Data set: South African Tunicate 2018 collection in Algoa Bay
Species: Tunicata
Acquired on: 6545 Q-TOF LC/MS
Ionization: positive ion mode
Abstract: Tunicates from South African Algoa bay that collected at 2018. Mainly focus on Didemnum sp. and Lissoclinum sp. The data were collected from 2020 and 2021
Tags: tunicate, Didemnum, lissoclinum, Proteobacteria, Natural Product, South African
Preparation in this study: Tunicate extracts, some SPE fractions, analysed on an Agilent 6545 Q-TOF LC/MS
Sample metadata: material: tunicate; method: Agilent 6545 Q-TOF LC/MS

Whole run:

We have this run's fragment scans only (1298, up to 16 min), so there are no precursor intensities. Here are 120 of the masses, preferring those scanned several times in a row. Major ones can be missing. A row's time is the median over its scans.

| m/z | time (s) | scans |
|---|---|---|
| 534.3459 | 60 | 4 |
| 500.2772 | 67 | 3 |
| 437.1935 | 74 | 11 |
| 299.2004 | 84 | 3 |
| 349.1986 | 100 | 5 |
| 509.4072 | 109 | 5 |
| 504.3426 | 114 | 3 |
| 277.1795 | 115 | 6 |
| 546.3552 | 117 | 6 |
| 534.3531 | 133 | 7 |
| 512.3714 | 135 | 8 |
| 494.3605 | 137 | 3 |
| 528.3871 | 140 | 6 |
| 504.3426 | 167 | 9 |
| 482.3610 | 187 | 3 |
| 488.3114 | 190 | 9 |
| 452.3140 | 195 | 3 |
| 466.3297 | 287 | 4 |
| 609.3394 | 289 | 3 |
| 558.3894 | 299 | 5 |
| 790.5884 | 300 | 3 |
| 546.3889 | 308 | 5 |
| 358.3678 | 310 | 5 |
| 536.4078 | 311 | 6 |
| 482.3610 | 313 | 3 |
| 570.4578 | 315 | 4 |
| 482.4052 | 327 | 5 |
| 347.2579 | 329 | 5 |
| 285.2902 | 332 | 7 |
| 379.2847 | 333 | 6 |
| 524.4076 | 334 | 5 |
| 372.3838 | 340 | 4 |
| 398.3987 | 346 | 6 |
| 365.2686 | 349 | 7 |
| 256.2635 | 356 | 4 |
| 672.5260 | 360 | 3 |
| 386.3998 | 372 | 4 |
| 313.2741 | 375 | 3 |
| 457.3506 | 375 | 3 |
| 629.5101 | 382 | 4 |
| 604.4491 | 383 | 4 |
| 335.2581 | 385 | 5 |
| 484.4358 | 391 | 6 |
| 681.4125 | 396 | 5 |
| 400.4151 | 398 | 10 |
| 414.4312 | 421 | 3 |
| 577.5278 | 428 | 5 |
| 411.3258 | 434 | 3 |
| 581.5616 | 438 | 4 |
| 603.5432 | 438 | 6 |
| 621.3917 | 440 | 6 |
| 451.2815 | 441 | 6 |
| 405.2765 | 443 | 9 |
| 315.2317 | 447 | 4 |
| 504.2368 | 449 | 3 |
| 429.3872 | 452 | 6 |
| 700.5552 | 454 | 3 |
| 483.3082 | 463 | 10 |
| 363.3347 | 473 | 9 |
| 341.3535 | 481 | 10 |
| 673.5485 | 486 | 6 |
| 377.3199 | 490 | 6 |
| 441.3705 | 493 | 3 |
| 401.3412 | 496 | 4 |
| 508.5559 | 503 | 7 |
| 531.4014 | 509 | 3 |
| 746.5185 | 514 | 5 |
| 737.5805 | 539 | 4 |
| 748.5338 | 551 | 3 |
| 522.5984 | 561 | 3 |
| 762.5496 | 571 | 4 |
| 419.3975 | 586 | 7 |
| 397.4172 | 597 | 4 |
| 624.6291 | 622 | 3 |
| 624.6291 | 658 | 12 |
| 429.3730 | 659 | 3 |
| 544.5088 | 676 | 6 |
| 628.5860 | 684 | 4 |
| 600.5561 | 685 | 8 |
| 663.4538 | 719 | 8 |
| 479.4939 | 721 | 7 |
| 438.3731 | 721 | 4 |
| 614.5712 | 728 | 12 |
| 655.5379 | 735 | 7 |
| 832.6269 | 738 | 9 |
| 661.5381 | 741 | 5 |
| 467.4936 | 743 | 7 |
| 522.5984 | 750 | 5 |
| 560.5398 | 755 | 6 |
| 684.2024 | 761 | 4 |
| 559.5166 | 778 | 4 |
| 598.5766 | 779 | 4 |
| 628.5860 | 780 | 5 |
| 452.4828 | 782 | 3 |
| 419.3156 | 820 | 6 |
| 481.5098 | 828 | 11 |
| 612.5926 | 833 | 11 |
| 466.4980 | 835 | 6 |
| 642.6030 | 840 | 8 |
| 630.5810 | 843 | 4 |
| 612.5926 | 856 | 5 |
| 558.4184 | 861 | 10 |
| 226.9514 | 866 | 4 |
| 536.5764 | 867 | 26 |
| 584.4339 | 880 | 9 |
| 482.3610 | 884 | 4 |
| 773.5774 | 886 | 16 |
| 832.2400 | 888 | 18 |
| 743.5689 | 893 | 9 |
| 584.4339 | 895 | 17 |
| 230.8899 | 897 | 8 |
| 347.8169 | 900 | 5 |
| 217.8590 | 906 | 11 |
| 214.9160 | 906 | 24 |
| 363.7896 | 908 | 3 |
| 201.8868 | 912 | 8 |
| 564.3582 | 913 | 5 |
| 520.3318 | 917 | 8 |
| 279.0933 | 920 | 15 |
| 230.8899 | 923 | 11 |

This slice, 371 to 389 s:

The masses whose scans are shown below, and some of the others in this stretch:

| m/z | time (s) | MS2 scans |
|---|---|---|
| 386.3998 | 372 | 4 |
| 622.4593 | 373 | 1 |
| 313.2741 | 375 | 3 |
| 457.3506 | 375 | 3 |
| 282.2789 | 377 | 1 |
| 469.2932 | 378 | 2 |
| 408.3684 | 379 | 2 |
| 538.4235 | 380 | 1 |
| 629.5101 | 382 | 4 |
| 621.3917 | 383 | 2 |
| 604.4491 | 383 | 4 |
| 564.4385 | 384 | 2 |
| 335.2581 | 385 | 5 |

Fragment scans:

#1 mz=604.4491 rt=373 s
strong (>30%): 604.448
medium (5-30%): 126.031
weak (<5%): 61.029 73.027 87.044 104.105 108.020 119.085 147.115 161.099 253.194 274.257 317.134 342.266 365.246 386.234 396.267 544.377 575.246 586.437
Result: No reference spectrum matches. No formula scored well. By mass alone: 119.085 C9H11+, 87.044 C4H7O2+, 73.027 C3H5O2+.

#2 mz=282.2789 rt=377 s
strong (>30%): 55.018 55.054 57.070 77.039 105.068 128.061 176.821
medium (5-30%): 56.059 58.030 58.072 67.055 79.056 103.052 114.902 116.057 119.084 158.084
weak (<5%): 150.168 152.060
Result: Composition C18H36NO+; not identified further.
Peaks:
- 55.018 = C3H3O+
- 55.054 = C4H7+
- 57.070 = C4H9+
- 67.055 = C5H7+
- 77.039 = C6H5+
- 119.084 = C9H11+

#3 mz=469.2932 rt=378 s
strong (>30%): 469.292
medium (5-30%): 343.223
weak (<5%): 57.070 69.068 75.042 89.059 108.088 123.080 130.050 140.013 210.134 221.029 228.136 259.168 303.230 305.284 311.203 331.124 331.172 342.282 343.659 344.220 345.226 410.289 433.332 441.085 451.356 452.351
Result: Likely formula C27H42O5 ([M+Na]+, ion C27H42NaO5+). This scan alone may not settle the call.
Peaks:
- 57.070 = C4H9+
- 123.080 = C8H11O+
- 259.168 = C17H23O2+
- 305.284 = C21H37O+
- 343.223 = C20H32NaO3+
- 469.292 = C27H42NaO5+ (precursor)

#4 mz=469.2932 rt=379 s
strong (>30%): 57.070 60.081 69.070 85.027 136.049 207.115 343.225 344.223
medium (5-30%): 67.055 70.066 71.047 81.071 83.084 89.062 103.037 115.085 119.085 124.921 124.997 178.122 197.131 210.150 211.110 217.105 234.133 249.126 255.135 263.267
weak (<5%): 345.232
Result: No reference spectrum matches. No formula scored well. By mass alone: 119.085 C9H11+, 81.071 C6H9+, 70.066 C4H8N+, 69.070 C5H9+, 67.055 C5H7+, 60.081 C3H10N+, 57.070 C4H9+. Possible markers: 70.066 (proline immonium).

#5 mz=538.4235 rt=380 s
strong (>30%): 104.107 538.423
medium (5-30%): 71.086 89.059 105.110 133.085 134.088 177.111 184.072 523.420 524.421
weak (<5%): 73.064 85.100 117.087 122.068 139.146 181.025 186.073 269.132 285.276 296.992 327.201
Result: Likely formula C28H60NO6P ([M+H]+, ion C28H61NO6P+). Likely class: Glycerophospholipids.
Peaks:
- 71.086 = C5H11+
- 73.064 = C4H9O+
- 104.107 = C5H14NO+
- 184.072 = C5H15NO4P+
- 538.423 = C28H61NO6P+ (precursor)
Chance of each structure for C28H60NO6P [M+H]+:
- CC(C)CCCC(C)CCCC(C)CCCC(C)CCC(OP(=O)([O-])OCC[N+](C)(C)C)C(O)CO, p=0.06
- CCCCCCCCCCCCCCCCCCOCC(COP(=O)([O-])OCC[N+](C)(C)C)OCC, p=0.05
- CC(C)CCCC(C)CCCC(C)CCCC(C)CCOCC(O)COP(=O)([O-])OCC[N+](C)(C)C (in silico), p=0.03
- none of these, p=0.86

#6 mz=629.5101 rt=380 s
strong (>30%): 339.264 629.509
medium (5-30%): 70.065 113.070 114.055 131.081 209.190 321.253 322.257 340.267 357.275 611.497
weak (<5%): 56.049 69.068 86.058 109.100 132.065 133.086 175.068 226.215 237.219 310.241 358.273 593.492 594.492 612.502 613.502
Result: Likely formula C35H68N2O7 ([M+H]+, ion C35H69N2O7+).
Peaks:
- 70.065 = C4H8N+
- 113.070 = C5H9N2O+
- 114.055 = C5H8NO2+
- 131.081 = C5H11N2O2+
- 132.065 = C5H10NO3+
- 209.190 = C14H25O+
- 321.253 = C19H33N2O2+
- 339.264 = C19H35N2O3+
- 357.275 = C19H37N2O4+
- 611.497 = C35H67N2O6+
- 629.509 = C35H69N2O7+ (precursor)

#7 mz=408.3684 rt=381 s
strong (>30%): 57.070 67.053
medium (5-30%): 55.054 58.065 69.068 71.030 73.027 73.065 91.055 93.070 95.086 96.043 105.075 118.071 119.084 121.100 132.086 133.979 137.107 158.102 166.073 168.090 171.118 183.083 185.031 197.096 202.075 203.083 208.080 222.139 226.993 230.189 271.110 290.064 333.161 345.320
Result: Ion formula probably C22H50NO5+. This scan alone may not settle the call.

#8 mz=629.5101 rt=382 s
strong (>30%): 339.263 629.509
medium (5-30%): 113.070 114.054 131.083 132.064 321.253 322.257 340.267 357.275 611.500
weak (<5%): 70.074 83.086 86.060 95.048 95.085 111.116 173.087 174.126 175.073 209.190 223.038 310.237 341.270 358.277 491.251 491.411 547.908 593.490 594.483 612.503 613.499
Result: Likely formula C35H68N2O7 ([M+H]+, ion C35H69N2O7+).
Peaks:
- 83.086 = C6H11+
- 95.085 = C7H11+
- 113.070 = C5H9N2O+
- 114.054 = C5H8NO2+
- 209.190 = C14H25O+
- 310.237 = C18H32NO3+
- 321.253 = C19H33N2O2+
- 339.263 = C19H35N2O3+
- 357.275 = C19H37N2O4+
- 593.490 = C35H65N2O5+
- 611.500 = C35H67N2O6+
- 629.509 = C35H69N2O7+ (precursor)

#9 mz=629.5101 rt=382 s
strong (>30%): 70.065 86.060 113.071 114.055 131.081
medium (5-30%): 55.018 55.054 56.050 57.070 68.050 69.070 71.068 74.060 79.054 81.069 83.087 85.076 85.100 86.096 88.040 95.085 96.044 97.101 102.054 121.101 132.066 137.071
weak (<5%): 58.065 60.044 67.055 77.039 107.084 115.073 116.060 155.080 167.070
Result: Composition C35H69N2O7+; not identified further. This scan alone may not settle the call.
Peaks:
- 55.018 = C3H3O+
- 55.054 = C4H7+
- 56.050 = C3H6N+
- 57.070 = C4H9+
- 60.044 = C2H6NO+
- 67.055 = C5H7+
- 68.050 = C4H6N+
- 69.070 = C5H9+
- 70.065 = C4H8N+
- 74.060 = C3H8NO+
- 77.039 = C6H5+
- 79.054 = C6H7+
- 81.069 = C6H9+
- 85.076 = C4H9N2+
- 85.100 = C6H13+
- 86.060 = C4H8NO+
- 86.096 = C5H12N+
- 88.040 = C3H6NO2+
- 95.085 = C7H11+
- 96.044 = C5H6NO+
- 97.101 = C7H13+
- 102.054 = C4H8NO2+
- 113.071 = C5H9N2O+
- 114.055 = C5H8NO2+
- 121.101 = C9H13+
- 131.081 = C5H11N2O2+
- 132.066 = C5H10NO3+
- 137.071 = C7H9N2O+

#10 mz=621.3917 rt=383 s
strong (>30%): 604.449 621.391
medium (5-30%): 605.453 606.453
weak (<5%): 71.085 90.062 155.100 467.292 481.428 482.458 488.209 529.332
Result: Ion formula probably C33H59NaO7P+. This ion alone may not settle the call.

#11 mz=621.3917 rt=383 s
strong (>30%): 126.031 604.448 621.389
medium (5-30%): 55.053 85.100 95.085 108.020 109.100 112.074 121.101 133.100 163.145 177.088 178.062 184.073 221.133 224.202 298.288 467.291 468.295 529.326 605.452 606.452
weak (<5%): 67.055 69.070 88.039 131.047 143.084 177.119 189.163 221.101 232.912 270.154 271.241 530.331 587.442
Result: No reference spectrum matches. No formula scored well. By mass alone: 121.101 C9H13+, 95.085 C7H11+, 55.053 C4H7+.

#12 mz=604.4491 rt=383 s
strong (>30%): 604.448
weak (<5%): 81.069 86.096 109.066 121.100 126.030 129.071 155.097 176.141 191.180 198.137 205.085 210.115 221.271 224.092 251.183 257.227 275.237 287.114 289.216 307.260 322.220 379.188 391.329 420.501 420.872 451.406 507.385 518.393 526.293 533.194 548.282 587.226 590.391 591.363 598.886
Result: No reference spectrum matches. No formula scored well. By mass alone: 86.096 C5H12N+, 81.069 C6H9+. Possible markers: 86.096 (leucine or isoleucine immonium).

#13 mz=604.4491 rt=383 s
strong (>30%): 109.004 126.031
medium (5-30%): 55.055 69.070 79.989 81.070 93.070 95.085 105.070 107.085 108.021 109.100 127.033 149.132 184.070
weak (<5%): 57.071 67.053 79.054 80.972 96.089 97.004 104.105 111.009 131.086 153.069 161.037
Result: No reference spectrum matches. Candidate ion formulas, none certain: C36H63NO4P+ 0.19. By mass alone: 149.132 C11H17+, 109.100 C8H13+, 107.085 C8H11+, 105.070 C8H9+, 95.085 C7H11+, 93.070 C7H9+, 81.070 C6H9+, 69.070 C5H9+, 55.055 C4H7+.

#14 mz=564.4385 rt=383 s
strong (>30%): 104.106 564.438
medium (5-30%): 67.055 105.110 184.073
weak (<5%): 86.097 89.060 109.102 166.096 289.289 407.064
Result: Likely the lipid LPC O-22:1 (C30H62NO6P, [M+H]+).
Peaks:
- 67.055 = C5H7+
- 86.097 = C5H12N+
- 104.106 = C5H14NO+
- 184.073 = C5H15NO4P+
- 289.289 = C21H37+
- 564.438 = C30H63NO6P+ (precursor)

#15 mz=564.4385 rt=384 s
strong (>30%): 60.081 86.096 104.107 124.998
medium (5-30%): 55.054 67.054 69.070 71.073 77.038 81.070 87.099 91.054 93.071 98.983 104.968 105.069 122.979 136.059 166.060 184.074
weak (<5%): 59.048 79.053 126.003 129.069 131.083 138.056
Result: Likely the lipid LPC O-22:1 (C30H62NO6P, [M+H]+).
Peaks:
- 55.054 = C4H7+
- 60.081 = C3H10N+
- 67.054 = C5H7+
- 69.070 = C5H9+
- 77.038 = C6H5+
- 81.070 = C6H9+
- 86.096 = C5H12N+
- 91.054 = C7H7+
- 93.071 = C7H9+
- 104.107 = C5H14NO+

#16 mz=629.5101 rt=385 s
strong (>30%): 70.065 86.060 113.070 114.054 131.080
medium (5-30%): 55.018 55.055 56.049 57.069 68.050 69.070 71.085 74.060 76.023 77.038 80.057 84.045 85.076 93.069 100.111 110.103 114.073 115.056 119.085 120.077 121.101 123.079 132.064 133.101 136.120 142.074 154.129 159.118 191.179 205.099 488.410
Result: Likely formula C35H68N2O7 ([M+H]+, ion C35H69N2O7+). This scan alone may not settle the call.
Peaks:
- 55.018 = C3H3O+
- 55.055 = C4H7+
- 56.049 = C3H6N+
- 57.069 = C4H9+
- 68.050 = C4H6N+
- 69.070 = C5H9+
- 70.065 = C4H8N+
- 71.085 = C5H11+
- 74.060 = C3H8NO+
- 77.038 = C6H5+
- 84.045 = C4H6NO+
- 85.076 = C4H9N2+
- 86.060 = C4H8NO+
- 93.069 = C7H9+
- 113.070 = C5H9N2O+
- 114.054 = C5H8NO2+
- 119.085 = C9H11+
- 121.101 = C9H13+
- 133.101 = C10H13+
- 191.179 = C14H23+

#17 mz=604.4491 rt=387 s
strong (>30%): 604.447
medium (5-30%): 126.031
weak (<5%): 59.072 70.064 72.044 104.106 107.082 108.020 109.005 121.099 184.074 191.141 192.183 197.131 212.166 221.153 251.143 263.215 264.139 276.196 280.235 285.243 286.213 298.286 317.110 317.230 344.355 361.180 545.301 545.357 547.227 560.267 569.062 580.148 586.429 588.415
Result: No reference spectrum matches. No formula scored well. By mass alone: 104.106 C5H14NO+, 72.044 C3H6NO+. Possible markers: 104.106 (choline).

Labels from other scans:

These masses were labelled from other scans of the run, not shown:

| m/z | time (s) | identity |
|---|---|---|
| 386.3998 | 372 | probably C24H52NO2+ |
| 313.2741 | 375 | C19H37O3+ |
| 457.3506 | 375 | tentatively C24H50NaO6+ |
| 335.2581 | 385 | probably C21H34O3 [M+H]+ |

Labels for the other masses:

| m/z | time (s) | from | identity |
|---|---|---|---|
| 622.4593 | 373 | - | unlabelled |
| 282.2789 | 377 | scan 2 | C18H36NO+ |
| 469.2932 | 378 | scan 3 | probably C27H42O5 [M+Na]+ |
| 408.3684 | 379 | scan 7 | tentatively C22H50NO5+ |
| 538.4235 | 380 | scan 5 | probably C28H60NO6P [M+H]+ |
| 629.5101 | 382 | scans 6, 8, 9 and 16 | probably C35H68N2O7 [M+H]+ |
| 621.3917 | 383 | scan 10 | tentatively C33H59NaO7P+ |
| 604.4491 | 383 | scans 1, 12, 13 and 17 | unlabelled |
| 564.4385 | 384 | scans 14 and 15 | likely LPC O-22:1, C30H62NO6P [M+H]+ |